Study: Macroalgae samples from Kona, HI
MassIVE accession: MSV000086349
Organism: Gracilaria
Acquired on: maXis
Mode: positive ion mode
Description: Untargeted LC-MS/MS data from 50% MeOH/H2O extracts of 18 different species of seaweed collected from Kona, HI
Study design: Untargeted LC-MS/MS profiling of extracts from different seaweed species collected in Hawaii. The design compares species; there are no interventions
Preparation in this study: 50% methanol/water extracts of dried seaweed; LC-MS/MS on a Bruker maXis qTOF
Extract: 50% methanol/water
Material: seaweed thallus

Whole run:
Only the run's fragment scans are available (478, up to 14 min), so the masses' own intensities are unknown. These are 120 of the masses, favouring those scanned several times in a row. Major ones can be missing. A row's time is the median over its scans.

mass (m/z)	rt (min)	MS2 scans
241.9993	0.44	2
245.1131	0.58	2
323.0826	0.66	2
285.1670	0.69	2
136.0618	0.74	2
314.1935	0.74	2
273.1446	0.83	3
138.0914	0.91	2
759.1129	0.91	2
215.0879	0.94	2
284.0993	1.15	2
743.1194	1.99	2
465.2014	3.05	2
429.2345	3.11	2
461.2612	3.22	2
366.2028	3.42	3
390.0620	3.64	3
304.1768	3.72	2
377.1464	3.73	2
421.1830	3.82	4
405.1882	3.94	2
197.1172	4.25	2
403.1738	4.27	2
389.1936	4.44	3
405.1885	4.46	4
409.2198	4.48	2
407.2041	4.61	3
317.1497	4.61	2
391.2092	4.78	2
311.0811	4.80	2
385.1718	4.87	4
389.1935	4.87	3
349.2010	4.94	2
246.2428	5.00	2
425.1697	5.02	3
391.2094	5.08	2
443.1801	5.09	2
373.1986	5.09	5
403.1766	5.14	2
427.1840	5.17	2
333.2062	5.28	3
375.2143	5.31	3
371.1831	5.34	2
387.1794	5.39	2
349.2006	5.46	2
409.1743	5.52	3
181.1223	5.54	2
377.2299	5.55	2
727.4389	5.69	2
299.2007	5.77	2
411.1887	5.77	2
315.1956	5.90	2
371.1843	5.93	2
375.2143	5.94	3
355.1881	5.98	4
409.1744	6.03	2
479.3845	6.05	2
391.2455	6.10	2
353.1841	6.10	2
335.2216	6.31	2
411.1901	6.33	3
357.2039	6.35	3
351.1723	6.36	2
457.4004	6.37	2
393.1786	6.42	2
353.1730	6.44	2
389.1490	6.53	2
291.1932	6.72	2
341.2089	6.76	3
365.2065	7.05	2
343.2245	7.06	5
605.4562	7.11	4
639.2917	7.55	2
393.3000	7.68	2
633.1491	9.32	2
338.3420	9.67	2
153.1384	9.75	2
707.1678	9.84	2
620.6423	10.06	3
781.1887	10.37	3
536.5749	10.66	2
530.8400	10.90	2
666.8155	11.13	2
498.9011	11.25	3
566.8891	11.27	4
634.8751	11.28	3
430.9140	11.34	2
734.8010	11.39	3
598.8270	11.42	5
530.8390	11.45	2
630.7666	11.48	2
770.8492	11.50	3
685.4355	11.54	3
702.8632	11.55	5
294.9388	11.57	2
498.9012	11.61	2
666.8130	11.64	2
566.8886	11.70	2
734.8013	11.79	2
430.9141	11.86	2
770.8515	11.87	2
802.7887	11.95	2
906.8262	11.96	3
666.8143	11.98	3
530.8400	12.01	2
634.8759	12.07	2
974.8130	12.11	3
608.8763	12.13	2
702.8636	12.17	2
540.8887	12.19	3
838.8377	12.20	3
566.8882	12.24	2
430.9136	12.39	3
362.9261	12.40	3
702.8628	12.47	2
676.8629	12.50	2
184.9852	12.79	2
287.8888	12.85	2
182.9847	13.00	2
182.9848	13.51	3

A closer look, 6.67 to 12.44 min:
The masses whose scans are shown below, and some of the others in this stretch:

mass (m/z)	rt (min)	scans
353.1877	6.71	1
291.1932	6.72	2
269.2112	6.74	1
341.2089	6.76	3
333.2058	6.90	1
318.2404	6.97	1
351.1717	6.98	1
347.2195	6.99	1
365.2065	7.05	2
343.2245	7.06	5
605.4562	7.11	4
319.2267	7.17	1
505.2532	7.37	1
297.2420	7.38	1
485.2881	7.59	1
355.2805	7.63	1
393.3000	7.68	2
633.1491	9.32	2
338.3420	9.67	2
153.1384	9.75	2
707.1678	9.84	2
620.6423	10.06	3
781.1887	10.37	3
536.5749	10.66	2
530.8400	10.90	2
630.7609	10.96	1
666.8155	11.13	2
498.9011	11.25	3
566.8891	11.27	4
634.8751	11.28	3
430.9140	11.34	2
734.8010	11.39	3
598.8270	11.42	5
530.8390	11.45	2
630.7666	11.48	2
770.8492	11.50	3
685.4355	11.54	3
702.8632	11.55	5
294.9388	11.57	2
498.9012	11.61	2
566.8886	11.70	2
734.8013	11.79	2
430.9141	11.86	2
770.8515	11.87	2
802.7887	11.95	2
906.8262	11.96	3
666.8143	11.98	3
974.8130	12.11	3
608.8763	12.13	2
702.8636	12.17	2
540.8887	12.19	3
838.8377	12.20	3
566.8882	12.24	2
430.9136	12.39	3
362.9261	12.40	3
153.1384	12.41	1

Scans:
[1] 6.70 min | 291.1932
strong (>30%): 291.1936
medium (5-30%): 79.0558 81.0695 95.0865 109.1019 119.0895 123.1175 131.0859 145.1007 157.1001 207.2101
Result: Tentative composition C16H28NaO3+. A better scan would help confirm this.
Candidates for C16H28O3 [M+Na]+, with the chance of each:
- COC(C)(C)CCCC(C)CC=CC(C)=CC(=O)O (12%)
- NP45, CC1(C)CCCC2(C)C1CCC(C)(O)C2CC(=O)O (4%)
- not listed (84%)
Fragment ions:
- m/z 81.0695 C6H9+
- m/z 95.0865 C7H11+
- m/z 109.1019 C8H13+
- m/z 123.1175 C9H15+
- m/z 131.0859 C10H11+
- m/z 145.1007 C11H13+
- m/z 207.2101 C15H27+ (loss of CHNaO3)
- m/z 291.1936 C16H28NaO3+ (precursor)

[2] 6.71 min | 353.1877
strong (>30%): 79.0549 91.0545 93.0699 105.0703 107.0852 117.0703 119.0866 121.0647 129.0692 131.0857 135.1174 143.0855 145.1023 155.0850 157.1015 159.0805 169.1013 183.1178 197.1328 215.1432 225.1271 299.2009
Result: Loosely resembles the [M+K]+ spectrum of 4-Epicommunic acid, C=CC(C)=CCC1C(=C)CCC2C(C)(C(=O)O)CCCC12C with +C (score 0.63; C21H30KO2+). By mass alone: 169.1013 C13H13+, 157.1015 C12H13+, 143.0855 C11H11+, 135.1174 C10H15+, 131.0857 C10H11+, 117.0703 C9H9+, 107.0852 C8H11+, 105.0703 C8H9+, 93.0699 C7H9+, 91.0545 C7H7+, 79.0549 C6H7+.

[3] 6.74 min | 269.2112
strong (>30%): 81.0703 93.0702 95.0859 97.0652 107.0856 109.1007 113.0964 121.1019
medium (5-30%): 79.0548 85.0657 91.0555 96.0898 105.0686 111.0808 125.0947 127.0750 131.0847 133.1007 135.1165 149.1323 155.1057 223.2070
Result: Composition C16H29O3+; not identified further.
Fragment ions:
- m/z 79.0548 C6H7+
- m/z 81.0703 C6H9+
- m/z 85.0657 C5H9O+
- m/z 93.0702 C7H9+
- m/z 95.0859 C7H11+
- m/z 97.0652 C6H9O+
- m/z 107.0856 C8H11+
- m/z 109.1007 C8H13+
- m/z 111.0808 C7H11O+
- m/z 113.0964 C7H13O+
- m/z 121.1019 C9H13+
- m/z 127.0750 C7H11O2+
- m/z 133.1007 C10H13+
- m/z 135.1165 C10H15+
- m/z 149.1323 C11H17+
- m/z 223.2070 C15H27O+ (loss of CH2O2)

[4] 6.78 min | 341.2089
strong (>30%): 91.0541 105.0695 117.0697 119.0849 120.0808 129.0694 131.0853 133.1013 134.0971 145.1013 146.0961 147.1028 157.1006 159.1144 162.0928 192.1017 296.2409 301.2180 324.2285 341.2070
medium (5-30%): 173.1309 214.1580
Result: By mass alone: 146.0961 C10H12N+, 145.1013 C11H13+, 134.0971 C9H12N+, 133.1013 C10H13+, 131.0853 C10H11+, 129.0694 C10H9+, 120.0808 C8H10N+, 117.0697 C9H9+, 105.0695 C8H9+, 91.0541 C7H7+.

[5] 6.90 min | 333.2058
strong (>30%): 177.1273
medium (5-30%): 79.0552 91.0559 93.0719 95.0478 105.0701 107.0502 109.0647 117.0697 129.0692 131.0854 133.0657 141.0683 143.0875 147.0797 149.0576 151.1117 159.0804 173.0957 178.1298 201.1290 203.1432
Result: C20H29O4+; most likely C20H28O4 as [M+H]+. No structure assigned.
Fragment ions:
- m/z 79.0552 C6H7+
- m/z 105.0701 C8H9+
- m/z 107.0502 C7H7O+
- m/z 109.0647 C7H9O+
- m/z 117.0697 C9H9+
- m/z 129.0692 C10H9+
- m/z 131.0854 C10H11+
- m/z 133.0657 C9H9O+
- m/z 147.0797 C10H11O+
- m/z 151.1117 C10H15O+
- m/z 159.0804 C11H11O+
- m/z 173.0957 C12H13O+
- m/z 177.1273 C12H17O+
- m/z 203.1432 C14H19O+

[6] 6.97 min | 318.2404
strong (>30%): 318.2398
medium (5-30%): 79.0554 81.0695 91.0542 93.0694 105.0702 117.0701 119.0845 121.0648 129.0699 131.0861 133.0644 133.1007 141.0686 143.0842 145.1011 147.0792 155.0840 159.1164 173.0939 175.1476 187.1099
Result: By mass alone: 159.1164 C12H15+, 133.1007 C10H13+, 117.0701 C9H9+, 105.0702 C8H9+, 93.0694 C7H9+, 91.0542 C7H7+, 81.0695 C6H9+.

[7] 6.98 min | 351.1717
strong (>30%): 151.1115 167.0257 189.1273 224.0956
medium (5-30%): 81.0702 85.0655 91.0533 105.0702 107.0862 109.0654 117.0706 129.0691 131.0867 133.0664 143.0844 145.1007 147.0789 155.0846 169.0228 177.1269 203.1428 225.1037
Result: By mass alone: 145.1007 C11H13+, 117.0706 C9H9+, 109.0654 C7H9O+, 107.0862 C8H11+, 105.0702 C8H9+, 85.0655 C5H9O+, 81.0702 C6H9+.

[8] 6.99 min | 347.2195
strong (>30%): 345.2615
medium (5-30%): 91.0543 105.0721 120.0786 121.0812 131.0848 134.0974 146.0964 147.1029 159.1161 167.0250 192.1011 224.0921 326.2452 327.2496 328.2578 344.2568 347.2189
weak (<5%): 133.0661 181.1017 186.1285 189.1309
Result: By mass alone: 146.0964 C10H12N+, 134.0974 C9H12N+, 91.0543 C7H7+.

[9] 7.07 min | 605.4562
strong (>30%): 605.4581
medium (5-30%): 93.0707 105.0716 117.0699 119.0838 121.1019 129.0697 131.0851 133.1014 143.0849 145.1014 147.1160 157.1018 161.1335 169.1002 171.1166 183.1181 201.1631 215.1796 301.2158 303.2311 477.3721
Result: Composition C40H61O4+; not identified further.
Fragment ions:
- m/z 93.0707 C7H9+
- m/z 117.0699 C9H9+
- m/z 121.1019 C9H13+
- m/z 129.0697 C10H9+
- m/z 131.0851 C10H11+
- m/z 133.1014 C10H13+
- m/z 143.0849 C11H11+
- m/z 145.1014 C11H13+
- m/z 157.1018 C12H13+
- m/z 161.1335 C12H17+
- m/z 171.1166 C13H15+
- m/z 183.1181 C14H15+
- m/z 215.1796 C16H23+
- m/z 301.2158 C20H29O2+
- m/z 303.2311 C20H31O2+
- m/z 477.3721 C33H49O2+
- m/z 605.4581 C40H61O4+ (precursor)

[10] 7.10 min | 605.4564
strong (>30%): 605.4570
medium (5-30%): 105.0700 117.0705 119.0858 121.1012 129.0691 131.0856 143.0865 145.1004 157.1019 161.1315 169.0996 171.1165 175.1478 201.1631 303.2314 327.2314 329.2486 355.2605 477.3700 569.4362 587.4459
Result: Composition C40H61O4+; not identified further.
Fragment ions:
- m/z 105.0700 C8H9+
- m/z 117.0705 C9H9+
- m/z 119.0858 C9H11+
- m/z 121.1012 C9H13+
- m/z 129.0691 C10H9+
- m/z 131.0856 C10H11+
- m/z 143.0865 C11H11+
- m/z 145.1004 C11H13+
- m/z 157.1019 C12H13+
- m/z 171.1165 C13H15+
- m/z 175.1478 C13H19+
- m/z 201.1631 C15H21+
- m/z 303.2314 C20H31O2+
- m/z 327.2314 C22H31O2+
- m/z 329.2486 C22H33O2+
- m/z 569.4362 C40H57O2+ (loss of 2 H2O)
- m/z 587.4459 C40H59O3+ (loss of H2O)
- m/z 605.4570 C40H61O4+ (precursor)

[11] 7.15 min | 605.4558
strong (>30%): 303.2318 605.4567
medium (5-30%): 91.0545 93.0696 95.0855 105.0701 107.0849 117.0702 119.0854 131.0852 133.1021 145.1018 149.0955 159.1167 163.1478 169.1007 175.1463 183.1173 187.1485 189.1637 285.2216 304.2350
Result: Composition C40H61O4+; not identified further.
Fragment ions:
- m/z 91.0545 C7H7+
- m/z 93.0696 C7H9+
- m/z 95.0855 C7H11+
- m/z 105.0701 C8H9+
- m/z 107.0849 C8H11+
- m/z 117.0702 C9H9+
- m/z 119.0854 C9H11+
- m/z 131.0852 C10H11+
- m/z 133.1021 C10H13+
- m/z 145.1018 C11H13+
- m/z 149.0955 C10H13O+
- m/z 159.1167 C12H15+
- m/z 163.1478 C12H19+
- m/z 169.1007 C13H13+
- m/z 183.1173 C14H15+
- m/z 187.1485 C14H19+
- m/z 189.1637 C14H21+
- m/z 285.2216 C20H29O+
- m/z 303.2318 C20H31O2+
- m/z 605.4567 C40H61O4+ (precursor)

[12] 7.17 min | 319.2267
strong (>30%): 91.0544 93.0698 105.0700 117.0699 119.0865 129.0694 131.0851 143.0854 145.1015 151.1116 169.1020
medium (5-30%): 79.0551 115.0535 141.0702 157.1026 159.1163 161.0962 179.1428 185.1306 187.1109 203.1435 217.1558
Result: Probably FA 20:5;O, C20H30O3, as [M+H]+.
Fragment ions:
- m/z 79.0551 C6H7+
- m/z 91.0544 C7H7+
- m/z 93.0698 C7H9+
- m/z 105.0700 C8H9+
- m/z 115.0535 C9H7+
- m/z 117.0699 C9H9+
- m/z 119.0865 C9H11+
- m/z 129.0694 C10H9+
- m/z 131.0851 C10H11+
- m/z 141.0702 C11H9+
- m/z 143.0854 C11H11+
- m/z 145.1015 C11H13+
- m/z 151.1116 C10H15O+
- m/z 159.1163 C12H15+
- m/z 161.0962 C11H13O+
- m/z 169.1020 C13H13+
- m/z 179.1428 C12H19O+
- m/z 203.1435 C14H19O+

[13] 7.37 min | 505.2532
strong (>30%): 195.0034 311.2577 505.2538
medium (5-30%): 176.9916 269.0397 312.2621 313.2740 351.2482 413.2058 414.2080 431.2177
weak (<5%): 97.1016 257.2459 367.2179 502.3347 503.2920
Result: [M+Na]+ of LPG 16:1, C22H43O9P.
Fragment ions:
- m/z 97.1016 C7H13+
- m/z 176.9916 C3H7NaO5P+
- m/z 195.0034 C3H9NaO6P+
- m/z 311.2577 C19H35O3+
- m/z 313.2740 C19H37O3+
- m/z 413.2058 C19H35NaO6P+ (loss of C3H8O3)
- m/z 431.2177 C19H37NaO7P+ (loss of C3H6O2)
- m/z 505.2538 C22H43NaO9P+ (precursor)

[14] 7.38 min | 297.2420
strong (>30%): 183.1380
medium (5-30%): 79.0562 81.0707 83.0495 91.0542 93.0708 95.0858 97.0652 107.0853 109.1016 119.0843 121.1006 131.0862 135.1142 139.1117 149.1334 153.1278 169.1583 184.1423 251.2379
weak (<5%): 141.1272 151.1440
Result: Composition C18H33O3+; not identified further.
Fragment ions:
- m/z 81.0707 C6H9+
- m/z 83.0495 C5H7O+
- m/z 91.0542 C7H7+
- m/z 93.0708 C7H9+
- m/z 95.0858 C7H11+
- m/z 97.0652 C6H9O+
- m/z 107.0853 C8H11+
- m/z 109.1016 C8H13+
- m/z 121.1006 C9H13+
- m/z 131.0862 C10H11+
- m/z 139.1117 C9H15O+
- m/z 141.1272 C9H17O+
- m/z 149.1334 C11H17+
- m/z 153.1278 C10H17O+
- m/z 169.1583 C11H21O+
- m/z 183.1380 C11H19O2+
- m/z 251.2379 C17H31O+ (loss of CH2O2)

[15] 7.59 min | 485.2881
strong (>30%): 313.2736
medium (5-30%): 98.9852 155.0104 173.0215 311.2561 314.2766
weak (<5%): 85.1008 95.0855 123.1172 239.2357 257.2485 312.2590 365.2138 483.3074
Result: [M+H]+ of LPG 16:0, C22H45O9P; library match, given at the level the spectrum supports. Belongs to lysophosphatidylglycerol.
Fragment ions:
- m/z 155.0104 C3H8O5P+
- m/z 173.0215 C3H10O6P+
- m/z 257.2485 C16H33O2+
- m/z 313.2736 C19H37O3+

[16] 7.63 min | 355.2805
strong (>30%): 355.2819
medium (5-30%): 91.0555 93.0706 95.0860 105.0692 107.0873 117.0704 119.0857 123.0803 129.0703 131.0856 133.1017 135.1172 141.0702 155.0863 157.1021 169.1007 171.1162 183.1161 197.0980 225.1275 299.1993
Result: By mass alone: 155.0863 C12H11+, 141.0702 C11H9+, 135.1172 C10H15+, 133.1017 C10H13+, 131.0856 C10H11+, 129.0703 C10H9+, 119.0857 C9H11+, 117.0704 C9H9+, 95.0860 C7H11+, 93.0706 C7H9+.

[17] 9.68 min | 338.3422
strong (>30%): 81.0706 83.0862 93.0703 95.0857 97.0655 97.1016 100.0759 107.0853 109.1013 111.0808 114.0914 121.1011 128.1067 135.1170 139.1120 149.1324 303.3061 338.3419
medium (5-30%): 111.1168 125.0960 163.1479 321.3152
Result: Composition C22H44NO+; not identified further. Likely class: Fatty Acyls.
Fragment ions:
- m/z 81.0706 C6H9+
- m/z 83.0862 C6H11+
- m/z 93.0703 C7H9+
- m/z 95.0857 C7H11+
- m/z 97.0655 C6H9O+
- m/z 97.1016 C7H13+
- m/z 100.0759 C5H10NO+
- m/z 107.0853 C8H11+
- m/z 109.1013 C8H13+
- m/z 111.0808 C7H11O+
- m/z 111.1168 C8H15+
- m/z 114.0914 C6H12NO+
- m/z 121.1011 C9H13+
- m/z 125.0960 C8H13O+
- m/z 128.1067 C7H14NO+
- m/z 135.1170 C10H15+
- m/z 139.1120 C9H15O+
- m/z 149.1324 C11H17+
- m/z 163.1479 C12H19+
- m/z 303.3061 C22H39+ (loss of H2O + NH3)
- m/z 321.3152 C22H41O+ (loss of NH3)
- m/z 338.3419 C22H44NO+ (precursor)

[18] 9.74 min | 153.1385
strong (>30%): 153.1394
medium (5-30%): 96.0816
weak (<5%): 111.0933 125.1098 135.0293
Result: Composition C9H17N2+; not identified further.

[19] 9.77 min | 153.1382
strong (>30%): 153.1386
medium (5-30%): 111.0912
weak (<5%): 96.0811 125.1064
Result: Composition C9H17N2+; not identified further. Likely class: Azepanes.
Fragment ions:
- m/z 96.0811 C6H10N+ (loss of C3H7N)
- m/z 111.0912 C6H11N2+ (loss of C3H6)
- m/z 153.1386 C9H17N2+ (precursor)

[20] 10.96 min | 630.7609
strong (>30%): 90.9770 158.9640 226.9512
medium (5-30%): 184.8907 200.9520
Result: Likely inorganic or metal-containing ion.

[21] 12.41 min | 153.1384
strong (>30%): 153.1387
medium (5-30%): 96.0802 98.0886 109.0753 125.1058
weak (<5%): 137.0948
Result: Composition C9H17N2+; not identified further.

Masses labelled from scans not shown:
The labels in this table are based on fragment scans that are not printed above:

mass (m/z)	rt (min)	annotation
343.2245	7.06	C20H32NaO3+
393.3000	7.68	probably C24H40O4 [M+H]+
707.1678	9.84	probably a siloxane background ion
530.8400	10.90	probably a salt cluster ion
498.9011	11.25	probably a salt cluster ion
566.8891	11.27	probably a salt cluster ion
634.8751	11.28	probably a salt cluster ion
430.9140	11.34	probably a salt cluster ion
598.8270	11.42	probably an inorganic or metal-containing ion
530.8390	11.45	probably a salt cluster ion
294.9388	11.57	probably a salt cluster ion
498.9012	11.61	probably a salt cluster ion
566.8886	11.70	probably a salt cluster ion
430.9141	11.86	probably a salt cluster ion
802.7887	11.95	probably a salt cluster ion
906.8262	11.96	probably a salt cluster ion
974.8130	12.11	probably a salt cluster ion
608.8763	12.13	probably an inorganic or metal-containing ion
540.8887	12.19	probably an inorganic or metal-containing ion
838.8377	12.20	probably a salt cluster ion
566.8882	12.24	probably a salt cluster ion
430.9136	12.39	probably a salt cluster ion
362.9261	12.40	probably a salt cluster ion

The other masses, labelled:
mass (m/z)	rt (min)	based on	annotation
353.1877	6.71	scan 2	no label
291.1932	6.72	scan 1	tentatively C16H28NaO3+
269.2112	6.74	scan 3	C16H29O3+
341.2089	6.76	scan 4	no label
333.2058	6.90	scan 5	probably C20H28O4 [M+H]+
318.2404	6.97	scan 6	no label
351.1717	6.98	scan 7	no label
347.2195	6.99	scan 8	no label
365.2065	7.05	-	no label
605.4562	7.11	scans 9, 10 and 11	C40H61O4+
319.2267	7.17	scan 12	likely FA 20:5;O, C20H30O3 [M+H]+
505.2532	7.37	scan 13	LPG 16:1, C22H43O9P [M+Na]+
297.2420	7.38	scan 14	C18H33O3+
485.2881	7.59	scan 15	putatively LPG 16:0, C22H45O9P [M+H]+
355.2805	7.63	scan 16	no label
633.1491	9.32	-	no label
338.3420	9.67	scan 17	C22H44NO+
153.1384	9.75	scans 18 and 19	probably C9H17N2+
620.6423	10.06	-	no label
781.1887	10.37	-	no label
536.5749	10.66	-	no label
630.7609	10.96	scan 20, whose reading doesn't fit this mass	no label
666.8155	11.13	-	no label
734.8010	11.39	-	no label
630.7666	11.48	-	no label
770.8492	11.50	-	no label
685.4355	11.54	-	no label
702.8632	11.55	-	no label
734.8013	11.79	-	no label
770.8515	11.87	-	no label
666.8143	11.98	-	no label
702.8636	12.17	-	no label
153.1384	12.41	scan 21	probably C9H17N2+